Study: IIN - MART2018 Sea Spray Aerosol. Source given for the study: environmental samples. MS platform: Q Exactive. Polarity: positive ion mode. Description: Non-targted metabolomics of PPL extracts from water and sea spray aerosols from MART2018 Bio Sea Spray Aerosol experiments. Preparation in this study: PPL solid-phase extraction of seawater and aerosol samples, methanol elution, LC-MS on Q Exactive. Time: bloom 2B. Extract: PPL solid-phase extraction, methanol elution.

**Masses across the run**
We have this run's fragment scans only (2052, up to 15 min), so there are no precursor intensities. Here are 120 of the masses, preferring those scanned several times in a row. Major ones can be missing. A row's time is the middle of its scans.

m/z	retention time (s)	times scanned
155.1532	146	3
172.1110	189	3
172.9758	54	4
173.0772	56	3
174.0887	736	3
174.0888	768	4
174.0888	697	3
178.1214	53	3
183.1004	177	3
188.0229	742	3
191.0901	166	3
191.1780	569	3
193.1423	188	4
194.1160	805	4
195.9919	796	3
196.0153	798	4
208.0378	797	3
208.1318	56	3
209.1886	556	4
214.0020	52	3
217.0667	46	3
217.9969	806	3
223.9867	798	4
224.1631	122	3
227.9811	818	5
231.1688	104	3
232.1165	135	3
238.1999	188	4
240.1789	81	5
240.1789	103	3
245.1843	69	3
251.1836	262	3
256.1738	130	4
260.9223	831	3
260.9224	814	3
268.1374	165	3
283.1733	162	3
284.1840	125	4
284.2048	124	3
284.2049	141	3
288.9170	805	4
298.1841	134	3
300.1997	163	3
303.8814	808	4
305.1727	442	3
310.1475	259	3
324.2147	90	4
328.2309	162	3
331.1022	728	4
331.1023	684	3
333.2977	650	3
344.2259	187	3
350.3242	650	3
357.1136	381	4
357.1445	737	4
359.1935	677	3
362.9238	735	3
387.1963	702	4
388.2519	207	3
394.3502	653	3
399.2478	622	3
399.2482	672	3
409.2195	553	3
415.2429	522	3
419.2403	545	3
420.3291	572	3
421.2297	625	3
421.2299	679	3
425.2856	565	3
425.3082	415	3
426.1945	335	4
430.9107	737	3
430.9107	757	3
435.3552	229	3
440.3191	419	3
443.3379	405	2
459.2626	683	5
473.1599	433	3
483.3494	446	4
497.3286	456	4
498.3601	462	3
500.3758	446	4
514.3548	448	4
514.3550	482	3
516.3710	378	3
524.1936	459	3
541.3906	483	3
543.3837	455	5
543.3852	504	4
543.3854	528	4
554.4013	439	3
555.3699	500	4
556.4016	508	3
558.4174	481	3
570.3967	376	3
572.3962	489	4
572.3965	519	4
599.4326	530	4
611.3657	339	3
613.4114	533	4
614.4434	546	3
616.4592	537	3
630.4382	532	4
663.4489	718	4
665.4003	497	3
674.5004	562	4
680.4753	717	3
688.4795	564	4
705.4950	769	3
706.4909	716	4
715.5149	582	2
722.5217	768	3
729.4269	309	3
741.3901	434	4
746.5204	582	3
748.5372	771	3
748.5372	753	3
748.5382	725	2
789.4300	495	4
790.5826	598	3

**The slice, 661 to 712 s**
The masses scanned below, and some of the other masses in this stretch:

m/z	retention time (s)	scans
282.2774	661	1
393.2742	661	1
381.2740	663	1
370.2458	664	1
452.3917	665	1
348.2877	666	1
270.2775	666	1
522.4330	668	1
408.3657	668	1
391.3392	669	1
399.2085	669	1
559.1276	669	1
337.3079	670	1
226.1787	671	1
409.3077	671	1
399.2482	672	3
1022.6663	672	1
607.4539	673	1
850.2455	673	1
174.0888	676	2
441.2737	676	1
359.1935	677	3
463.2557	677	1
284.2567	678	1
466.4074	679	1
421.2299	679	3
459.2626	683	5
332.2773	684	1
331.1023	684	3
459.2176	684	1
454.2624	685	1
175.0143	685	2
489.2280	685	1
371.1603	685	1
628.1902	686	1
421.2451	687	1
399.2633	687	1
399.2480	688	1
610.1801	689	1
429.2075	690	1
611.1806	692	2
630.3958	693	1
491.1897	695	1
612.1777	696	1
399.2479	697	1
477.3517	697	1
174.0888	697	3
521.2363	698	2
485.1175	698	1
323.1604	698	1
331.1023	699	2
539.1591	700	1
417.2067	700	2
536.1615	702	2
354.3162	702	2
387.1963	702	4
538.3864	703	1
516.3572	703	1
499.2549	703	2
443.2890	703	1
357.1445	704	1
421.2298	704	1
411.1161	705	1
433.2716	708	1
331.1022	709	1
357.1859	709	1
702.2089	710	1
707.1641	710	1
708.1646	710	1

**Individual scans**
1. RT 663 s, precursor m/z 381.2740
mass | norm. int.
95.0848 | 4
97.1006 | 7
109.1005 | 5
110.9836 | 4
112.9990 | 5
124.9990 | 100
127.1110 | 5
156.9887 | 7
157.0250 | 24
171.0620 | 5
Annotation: Candidate ion formulas, none certain: C19H42O5P+ 0.14. Fragments with one fitting formula: 109.1005 C8H13+, 97.1006 C7H13+.

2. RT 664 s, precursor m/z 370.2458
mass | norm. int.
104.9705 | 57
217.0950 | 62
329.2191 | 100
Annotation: Tentative composition C18H38NNaO3P+. Confidence 0.68.
Annotated peaks:
329.2191 = C16H35NaO3P+ loss of C2H3N
217.0950 = C8H19NaO3P+ loss of C10H19N
104.9705 = H3NaO3P+

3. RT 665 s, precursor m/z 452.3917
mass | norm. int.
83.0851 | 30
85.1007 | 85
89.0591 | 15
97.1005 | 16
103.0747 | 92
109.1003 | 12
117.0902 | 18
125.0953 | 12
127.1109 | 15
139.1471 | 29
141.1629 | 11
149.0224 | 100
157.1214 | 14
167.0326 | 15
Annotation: C24H54NO6+; most likely C24H50O6 as [M+NH4]+. No structure assigned. Confidence 0.91.
Annotated peaks:
157.1214 = C9H17O2+
141.1629 = C10H21+
139.1471 = C10H19+
127.1109 = C8H15O+
125.0953 = C8H13O+
117.0902 = C6H13O2+
109.1003 = C8H13+
103.0747 = C5H11O2+
97.1005 = C7H13+
85.1007 = C6H13+
83.0851 = C6H11+
Candidates for C24H50O6 [M+NH4]+, with the chance of each:
CCCCCCCCCCCCOCC(C)OCC(C)OCCOCCOCCO 7%
CCCCCCCCCCCCCCOCCOCCOCCOCCOCCO 7%
something else 86%

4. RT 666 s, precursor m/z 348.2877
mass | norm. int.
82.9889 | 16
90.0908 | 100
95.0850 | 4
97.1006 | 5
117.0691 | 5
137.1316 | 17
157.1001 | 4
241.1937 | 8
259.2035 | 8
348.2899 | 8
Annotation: Tentative composition C22H38NO2+. Confidence 0.84.
Annotated peaks:
348.2899 = C22H38NO2+ precursor
259.2035 = C18H27O+ loss of C4H11NO
157.1001 = C12H13+
137.1316 = C10H17+
117.0691 = C9H9+
97.1006 = C7H13+
95.0850 = C7H11+
90.0908 = C4H12NO+

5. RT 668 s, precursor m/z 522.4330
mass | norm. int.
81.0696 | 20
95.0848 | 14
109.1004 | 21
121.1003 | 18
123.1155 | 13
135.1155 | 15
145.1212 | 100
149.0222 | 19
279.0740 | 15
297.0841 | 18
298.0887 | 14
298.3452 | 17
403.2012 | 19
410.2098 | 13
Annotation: Candidate ion formulas, none certain: C28H60NO7+ 0.49. Fragments with one fitting formula: 145.1212 C8H17O2+, 135.1155 C10H15+, 123.1155 C9H15+, 121.1003 C9H13+, 109.1004 C8H13+, 95.0848 C7H11+, 81.0696 C6H9+.

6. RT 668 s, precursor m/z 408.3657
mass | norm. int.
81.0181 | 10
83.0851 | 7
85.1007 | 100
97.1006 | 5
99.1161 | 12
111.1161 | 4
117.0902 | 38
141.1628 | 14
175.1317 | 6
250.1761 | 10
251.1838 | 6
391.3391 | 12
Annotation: Tentative composition C22H50NO5+. Confidence 0.64.
Annotated peaks:
391.3391 = C22H47O5+ loss of NH3
251.1838 = C12H27O5+ loss of C10H23N
175.1317 = C9H19O3+
141.1628 = C10H21+
117.0902 = C6H13O2+
111.1161 = C8H15+
99.1161 = C7H15+
97.1006 = C7H13+
85.1007 = C6H13+
83.0851 = C6H11+
Candidates for C22H46O5 [M+NH4]+, with the chance of each:
CCCCCCCCCCOCC(C)OCC(C)OCC(C)OCC(C)O 14%
something else 86%

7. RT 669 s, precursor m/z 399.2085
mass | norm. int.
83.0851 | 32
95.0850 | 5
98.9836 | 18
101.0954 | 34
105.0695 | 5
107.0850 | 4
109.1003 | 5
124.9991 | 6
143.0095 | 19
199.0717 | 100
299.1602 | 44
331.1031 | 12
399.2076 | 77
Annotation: Fragments with one fitting formula: 101.0954 C6H13O+, 95.0850 C7H11+, 83.0851 C6H11+.

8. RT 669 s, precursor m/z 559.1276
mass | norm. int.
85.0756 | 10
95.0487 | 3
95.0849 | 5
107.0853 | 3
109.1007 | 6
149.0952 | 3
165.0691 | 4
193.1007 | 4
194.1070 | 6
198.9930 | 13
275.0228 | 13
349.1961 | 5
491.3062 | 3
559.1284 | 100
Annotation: Fragments with one fitting formula: 165.0691 C13H9+, 149.0952 C10H13O+, 109.1007 C8H13+, 95.0849 C7H11+, 95.0487 C6H7O+, 85.0756 C4H9N2+.

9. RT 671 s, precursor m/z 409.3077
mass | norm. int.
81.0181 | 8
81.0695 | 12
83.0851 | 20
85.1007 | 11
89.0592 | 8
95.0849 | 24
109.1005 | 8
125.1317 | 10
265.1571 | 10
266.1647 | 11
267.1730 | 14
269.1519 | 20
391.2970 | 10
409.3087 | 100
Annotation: Composition C28H41O2+; not identified further. This scan alone may not settle the call. Confidence 0.96.
Annotated peaks:
409.3087 = C28H41O2+ precursor
391.2970 = C28H39O+ loss of H2O
269.1519 = C18H21O2+ loss of C10H20
267.1730 = C19H23O+ loss of C9H18O
266.1647 = C19H22O+•
265.1571 = C19H21O+ loss of C9H20O
125.1317 = C9H17+
109.1005 = C8H13+
95.0849 = C7H11+
85.1007 = C6H13+
83.0851 = C6H11+
81.0695 = C6H9+

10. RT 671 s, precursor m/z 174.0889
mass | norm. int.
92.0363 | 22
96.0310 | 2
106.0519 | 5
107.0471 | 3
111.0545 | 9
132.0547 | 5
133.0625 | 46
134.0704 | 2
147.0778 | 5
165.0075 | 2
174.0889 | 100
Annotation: Mass differences fit HCN to 147.0778. Fragments with one fitting formula: 134.0704 C7H8N3+, 132.0547 C7H6N3+.

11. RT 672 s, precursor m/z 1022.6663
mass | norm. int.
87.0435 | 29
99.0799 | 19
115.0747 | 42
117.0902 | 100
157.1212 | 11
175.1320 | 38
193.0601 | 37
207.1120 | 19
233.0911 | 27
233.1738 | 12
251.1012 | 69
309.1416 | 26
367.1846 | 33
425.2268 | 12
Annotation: Fragments with one fitting formula: 157.1212 C9H17O2+, 117.0902 C6H13O2+, 115.0747 C6H11O2+, 99.0799 C6H11O+, 87.0435 C4H7O2+.

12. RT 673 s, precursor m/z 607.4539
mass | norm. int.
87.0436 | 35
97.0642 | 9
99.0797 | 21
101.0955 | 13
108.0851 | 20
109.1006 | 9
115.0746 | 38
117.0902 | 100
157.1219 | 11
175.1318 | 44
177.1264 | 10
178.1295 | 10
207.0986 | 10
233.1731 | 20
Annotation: Fragments with one fitting formula: 117.0902 C6H13O2+, 115.0746 C6H11O2+, 109.1006 C8H13+, 101.0955 C6H13O+, 99.0797 C6H11O+, 97.0642 C6H9O+, 87.0436 C4H7O2+.

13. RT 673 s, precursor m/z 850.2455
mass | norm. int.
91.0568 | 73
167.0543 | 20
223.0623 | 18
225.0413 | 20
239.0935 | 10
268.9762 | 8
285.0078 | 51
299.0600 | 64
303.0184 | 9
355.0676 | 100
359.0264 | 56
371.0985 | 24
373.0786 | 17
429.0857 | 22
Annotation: Likely siloxane background ion. Confidence 0.95.

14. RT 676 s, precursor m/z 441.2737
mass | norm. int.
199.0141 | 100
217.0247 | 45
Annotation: Candidate ion formulas, none certain: C29H38NaO2+ 0.08.

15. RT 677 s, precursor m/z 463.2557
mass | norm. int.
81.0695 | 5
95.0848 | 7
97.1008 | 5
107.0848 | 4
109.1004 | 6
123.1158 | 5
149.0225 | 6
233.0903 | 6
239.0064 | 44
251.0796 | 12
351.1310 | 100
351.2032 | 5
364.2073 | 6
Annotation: Candidate ion formulas, none certain: C20H39N4O6S+ 0.14. Fragments with one fitting formula: 123.1158 C9H15+, 109.1004 C8H13+, 97.1008 C7H13+, 95.0848 C7H11+.

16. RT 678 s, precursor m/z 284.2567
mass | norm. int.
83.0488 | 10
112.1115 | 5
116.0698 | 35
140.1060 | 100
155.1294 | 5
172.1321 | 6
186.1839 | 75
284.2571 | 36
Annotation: C17H34NO2+; most likely C17H33NO2 as [M+H]+. No structure assigned. Confidence 0.78.
Annotated peaks:
284.2571 = C17H34NO2+ precursor
186.1839 = C11H24NO+ loss of C6H10O
172.1321 = C9H18NO2+ loss of C8H16
140.1060 = C8H14NO+ loss of C9H20O
116.0698 = C5H10NO2+ loss of C12H24
112.1115 = C7H14N+ loss of C10H20O2
83.0488 = C5H7O+
Candidates for C17H33NO2 [M+H]+, with the chance of each:
2,2,6,6-tetramethyl-1-octoxypiperidin-4-one, CCCCCCCCON1C(C)(C)CC(=O)CC1(C)C 45%
2,2,6,6-tetramethyl-1-octan-2-yloxypiperidin-4-one, CCCCCCC(C)ON1C(C)(C)CC(=O)CC1(C)C 3%
something else 52%

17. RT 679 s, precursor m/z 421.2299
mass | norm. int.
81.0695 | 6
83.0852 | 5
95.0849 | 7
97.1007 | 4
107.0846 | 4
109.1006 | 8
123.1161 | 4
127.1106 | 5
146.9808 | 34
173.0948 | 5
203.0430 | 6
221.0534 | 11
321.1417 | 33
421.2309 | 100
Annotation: Likely Tri(butoxyethyl)phosphate, CCCCOCCOP(=O)(OCCOCCCC)OCCOCCCC (C18H39O7P, [M+Na]+). Confidence 0.71. Likely class: Organic phosphoric acids and derivatives.
Annotated peaks:
421.2309 = C18H39NaO7P+ precursor
321.1417 = C12H27NaO6P+ loss of C6H12O
221.0534 = C6H15NaO5P+
203.0430 = C6H13NaO4P+
173.0948 = C12H13O+
146.9808 = C2H5NaO4P+
127.1106 = C8H15O+
123.1161 = C9H15+
109.1006 = C8H13+
107.0846 = C8H11+
97.1007 = C7H13+
95.0849 = C7H11+
83.0852 = C6H11+
81.0695 = C6H9+
Candidates for C18H39O7P [M+Na]+, with the chance of each:
Tri(butoxyethyl)phosphate, CCCCOCCOP(=O)(OCCOCCCC)OCCOCCCC 71%
tris(6-hydroxyhexyl) phosphate, O=P(OCCCCCCO)(OCCCCCCO)OCCCCCCO 8%
tris[2-(2-methylpropoxy)ethyl] phosphate, CC(C)COCCOP(=O)(OCCOCC(C)C)OCCOCC(C)C 6%
something else 15%

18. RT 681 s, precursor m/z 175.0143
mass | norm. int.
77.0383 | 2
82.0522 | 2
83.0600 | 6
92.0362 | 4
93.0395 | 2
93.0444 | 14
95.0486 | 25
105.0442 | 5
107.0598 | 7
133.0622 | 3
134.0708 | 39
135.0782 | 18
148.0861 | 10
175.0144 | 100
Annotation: Tentative composition C6H8O4P+.

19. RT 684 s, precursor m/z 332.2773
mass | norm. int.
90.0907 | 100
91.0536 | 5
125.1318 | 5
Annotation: Tentative composition C18H38NO4+. Confidence 0.87.
Annotated peaks:
125.1318 = C9H17+
91.0536 = C7H7+
90.0907 = C4H12NO+

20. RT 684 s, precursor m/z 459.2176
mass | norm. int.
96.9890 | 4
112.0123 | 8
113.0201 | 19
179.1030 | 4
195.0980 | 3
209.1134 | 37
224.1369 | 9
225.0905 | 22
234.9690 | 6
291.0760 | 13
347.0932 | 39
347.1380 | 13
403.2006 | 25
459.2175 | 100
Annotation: Tentative composition C21H40NaO5S2+. Confidence 0.59.
Annotated peaks:
459.2175 = C21H40NaO5S2+ precursor
347.0932 = C13H24NaO5S2+ loss of C8H16
225.0905 = C10H18NaO2S+
209.1134 = C10H18NaO3+
195.0980 = C9H16NaO3+
179.1030 = C9H16NaO2+
113.0201 = C3H6NaO3+
96.9890 = C2H2NaO3+

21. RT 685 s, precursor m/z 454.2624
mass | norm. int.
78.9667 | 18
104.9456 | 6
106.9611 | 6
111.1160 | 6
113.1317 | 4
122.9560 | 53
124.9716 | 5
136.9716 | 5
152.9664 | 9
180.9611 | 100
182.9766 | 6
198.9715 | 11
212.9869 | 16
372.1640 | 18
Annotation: Candidate ion formulas, none certain: C21H44NO5S2+ 0.30. Fragments with one fitting formula: 111.1160 C8H15+.

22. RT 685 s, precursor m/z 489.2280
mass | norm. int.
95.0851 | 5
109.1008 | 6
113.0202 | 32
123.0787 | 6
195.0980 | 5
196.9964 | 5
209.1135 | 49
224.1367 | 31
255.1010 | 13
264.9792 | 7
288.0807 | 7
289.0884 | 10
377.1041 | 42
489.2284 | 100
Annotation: Fragments with one fitting formula: 109.1008 C8H13+, 95.0851 C7H11+.

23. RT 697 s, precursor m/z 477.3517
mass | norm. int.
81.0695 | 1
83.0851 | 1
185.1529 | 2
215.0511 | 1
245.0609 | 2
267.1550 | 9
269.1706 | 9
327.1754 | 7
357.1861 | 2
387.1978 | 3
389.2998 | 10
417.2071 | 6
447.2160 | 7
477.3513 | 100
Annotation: Fragments with one fitting formula: 83.0851 C6H11+, 81.0695 C6H9+.

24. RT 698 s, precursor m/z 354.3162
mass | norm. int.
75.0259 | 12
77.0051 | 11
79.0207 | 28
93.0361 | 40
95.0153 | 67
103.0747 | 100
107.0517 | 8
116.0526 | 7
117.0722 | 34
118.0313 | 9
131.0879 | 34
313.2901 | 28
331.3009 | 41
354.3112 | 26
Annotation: Fragments with one fitting formula: 103.0747 C5H11O2+.

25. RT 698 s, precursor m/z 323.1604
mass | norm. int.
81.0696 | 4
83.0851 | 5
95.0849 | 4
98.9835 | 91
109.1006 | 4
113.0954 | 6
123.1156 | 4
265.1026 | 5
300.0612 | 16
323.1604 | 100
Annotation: Fragments with one fitting formula: 113.0954 C7H13O+, 83.0851 C6H11+.

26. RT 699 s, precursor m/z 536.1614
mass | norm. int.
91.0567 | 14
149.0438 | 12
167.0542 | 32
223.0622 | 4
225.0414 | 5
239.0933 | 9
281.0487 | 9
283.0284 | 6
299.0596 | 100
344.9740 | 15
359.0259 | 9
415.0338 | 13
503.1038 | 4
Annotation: Likely siloxane background ion. Confidence 0.95.

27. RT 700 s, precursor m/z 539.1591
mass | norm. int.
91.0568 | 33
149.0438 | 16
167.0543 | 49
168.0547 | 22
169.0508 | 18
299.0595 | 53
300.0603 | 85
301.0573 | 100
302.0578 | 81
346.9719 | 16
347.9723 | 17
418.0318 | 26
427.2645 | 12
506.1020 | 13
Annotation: Fragments with one fitting formula: 149.0438 C5H9O5+.

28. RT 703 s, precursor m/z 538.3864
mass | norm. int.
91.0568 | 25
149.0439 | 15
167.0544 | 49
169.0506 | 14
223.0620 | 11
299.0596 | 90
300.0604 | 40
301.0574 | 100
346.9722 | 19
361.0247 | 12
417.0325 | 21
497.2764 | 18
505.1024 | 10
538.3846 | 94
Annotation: Fragments with one fitting formula: 149.0439 C5H9O5+.

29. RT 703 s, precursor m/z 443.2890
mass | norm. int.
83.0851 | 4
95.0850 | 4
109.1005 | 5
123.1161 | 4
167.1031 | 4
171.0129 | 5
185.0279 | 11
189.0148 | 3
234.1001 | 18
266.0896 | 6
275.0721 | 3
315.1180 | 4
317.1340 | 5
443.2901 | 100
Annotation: Fragments with one fitting formula: 123.1161 C9H15+, 109.1005 C8H13+, 95.0850 C7H11+, 83.0851 C6H11+.

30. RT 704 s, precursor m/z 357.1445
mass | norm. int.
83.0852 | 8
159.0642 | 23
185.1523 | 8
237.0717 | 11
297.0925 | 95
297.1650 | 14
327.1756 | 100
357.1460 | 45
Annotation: Fragments with one fitting formula: 159.0642 C7H11O4+, 83.0852 C6H11+.

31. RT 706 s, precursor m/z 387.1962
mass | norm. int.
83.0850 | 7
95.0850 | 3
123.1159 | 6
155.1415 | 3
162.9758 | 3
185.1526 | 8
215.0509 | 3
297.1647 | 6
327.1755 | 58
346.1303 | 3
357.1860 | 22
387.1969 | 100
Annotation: Tentative composition C17H32NaO8+. Confidence 0.70.
Annotated peaks:
387.1969 = C17H32NaO8+ precursor
357.1860 = C16H30NaO7+ loss of CH2O
327.1755 = C15H28NaO6+ loss of C2H4O2
297.1647 = C14H26NaO5+ loss of C3H6O3
215.0509 = C7H12NaO6+ loss of C10H20O2
185.1526 = C11H21O2+
155.1415 = C10H19O+
123.1159 = C9H15+
95.0850 = C7H11+
83.0850 = C6H11+

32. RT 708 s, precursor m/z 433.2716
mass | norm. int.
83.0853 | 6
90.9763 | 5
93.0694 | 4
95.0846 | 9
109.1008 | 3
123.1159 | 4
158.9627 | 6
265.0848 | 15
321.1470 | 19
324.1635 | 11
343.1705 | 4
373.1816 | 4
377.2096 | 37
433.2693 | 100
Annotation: Candidate ion formulas, none certain: C29H37O3+ 0.25. Mass differences fit C4H8 to 377.2096. Fragments with one fitting formula: 123.1159 C9H15+, 109.1008 C8H13+, 95.0846 C7H11+, 93.0694 C7H9+, 83.0853 C6H11+.

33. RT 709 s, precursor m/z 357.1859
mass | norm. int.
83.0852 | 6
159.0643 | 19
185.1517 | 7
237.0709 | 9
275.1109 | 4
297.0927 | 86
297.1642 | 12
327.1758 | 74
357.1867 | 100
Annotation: Mass differences fit CH2O to 327.1758, C2H4O2 to 297.1642. Fragments with one fitting formula: 159.0643 C7H11O4+, 83.0852 C6H11+.

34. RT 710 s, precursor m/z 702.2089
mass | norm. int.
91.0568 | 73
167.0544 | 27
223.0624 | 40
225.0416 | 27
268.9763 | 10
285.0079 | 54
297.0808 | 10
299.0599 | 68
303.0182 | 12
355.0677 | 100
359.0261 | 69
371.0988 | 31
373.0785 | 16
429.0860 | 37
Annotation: Likely siloxane background ion. Confidence 0.95.

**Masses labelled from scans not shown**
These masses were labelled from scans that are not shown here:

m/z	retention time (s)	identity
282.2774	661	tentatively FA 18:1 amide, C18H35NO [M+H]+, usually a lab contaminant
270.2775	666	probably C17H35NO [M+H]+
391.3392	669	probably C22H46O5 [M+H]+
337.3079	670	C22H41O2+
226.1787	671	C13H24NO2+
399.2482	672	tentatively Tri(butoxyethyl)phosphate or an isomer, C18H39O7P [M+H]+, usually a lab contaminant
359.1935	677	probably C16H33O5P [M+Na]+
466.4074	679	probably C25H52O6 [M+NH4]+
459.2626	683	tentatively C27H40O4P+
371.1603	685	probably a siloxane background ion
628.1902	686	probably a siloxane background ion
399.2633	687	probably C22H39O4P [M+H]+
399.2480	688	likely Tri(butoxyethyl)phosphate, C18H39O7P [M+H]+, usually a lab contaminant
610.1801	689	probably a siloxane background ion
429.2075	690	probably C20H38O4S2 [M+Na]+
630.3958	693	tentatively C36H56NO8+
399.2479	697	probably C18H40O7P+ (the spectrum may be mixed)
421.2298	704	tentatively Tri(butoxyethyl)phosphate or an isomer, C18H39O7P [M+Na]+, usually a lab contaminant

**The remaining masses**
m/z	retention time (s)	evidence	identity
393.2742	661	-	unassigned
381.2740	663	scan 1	unassigned
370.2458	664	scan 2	tentatively C18H38NNaO3P+
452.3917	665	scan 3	probably C24H50O6 [M+NH4]+
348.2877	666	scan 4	tentatively C22H38NO2+
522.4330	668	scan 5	unassigned
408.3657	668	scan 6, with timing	probably [M+NH4]+ of the molecule that gives 391.3392 (C22H46O5)
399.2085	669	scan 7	unassigned
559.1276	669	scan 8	unassigned
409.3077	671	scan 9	probably C28H41O2+
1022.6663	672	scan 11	unassigned
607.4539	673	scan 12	unassigned
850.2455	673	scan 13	probably a siloxane background ion
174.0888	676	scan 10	unassigned
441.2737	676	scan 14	unassigned
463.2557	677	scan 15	unassigned
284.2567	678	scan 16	probably C17H33NO2 [M+H]+
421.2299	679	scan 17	likely Tri(butoxyethyl)phosphate, C18H39O7P [M+Na]+, usually a lab contaminant
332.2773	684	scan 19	tentatively C18H38NO4+
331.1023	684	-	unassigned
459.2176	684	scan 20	tentatively C21H40NaO5S2+
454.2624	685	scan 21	unassigned
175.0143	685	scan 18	tentatively C6H8O4P+
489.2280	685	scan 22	unassigned
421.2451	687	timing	probably [M+Na]+ of the molecule that gives 399.2633 (C22H39O4P)
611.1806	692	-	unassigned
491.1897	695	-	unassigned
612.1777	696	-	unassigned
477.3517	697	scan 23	unassigned
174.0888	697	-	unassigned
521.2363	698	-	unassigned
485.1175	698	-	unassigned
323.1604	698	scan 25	unassigned
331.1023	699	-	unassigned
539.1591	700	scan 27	unassigned
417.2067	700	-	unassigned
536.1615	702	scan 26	probably a siloxane background ion
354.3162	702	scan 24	unassigned
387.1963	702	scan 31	tentatively C17H32NaO8+
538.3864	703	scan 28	unassigned
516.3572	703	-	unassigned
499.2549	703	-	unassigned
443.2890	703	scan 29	unassigned
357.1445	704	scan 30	unassigned
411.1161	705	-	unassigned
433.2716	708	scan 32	unassigned
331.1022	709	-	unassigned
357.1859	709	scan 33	unassigned
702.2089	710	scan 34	probably a siloxane background ion
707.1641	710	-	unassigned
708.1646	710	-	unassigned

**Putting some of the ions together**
- At 669 s, 2 masses probably come from one molecule, C22H46O5: 391.3392 [M+H]+ and 408.3657 [M+NH4]+.
- At 687 s, 2 masses probably come from one molecule, C22H39O4P: 399.2633 [M+H]+ and 421.2451 [M+Na]+.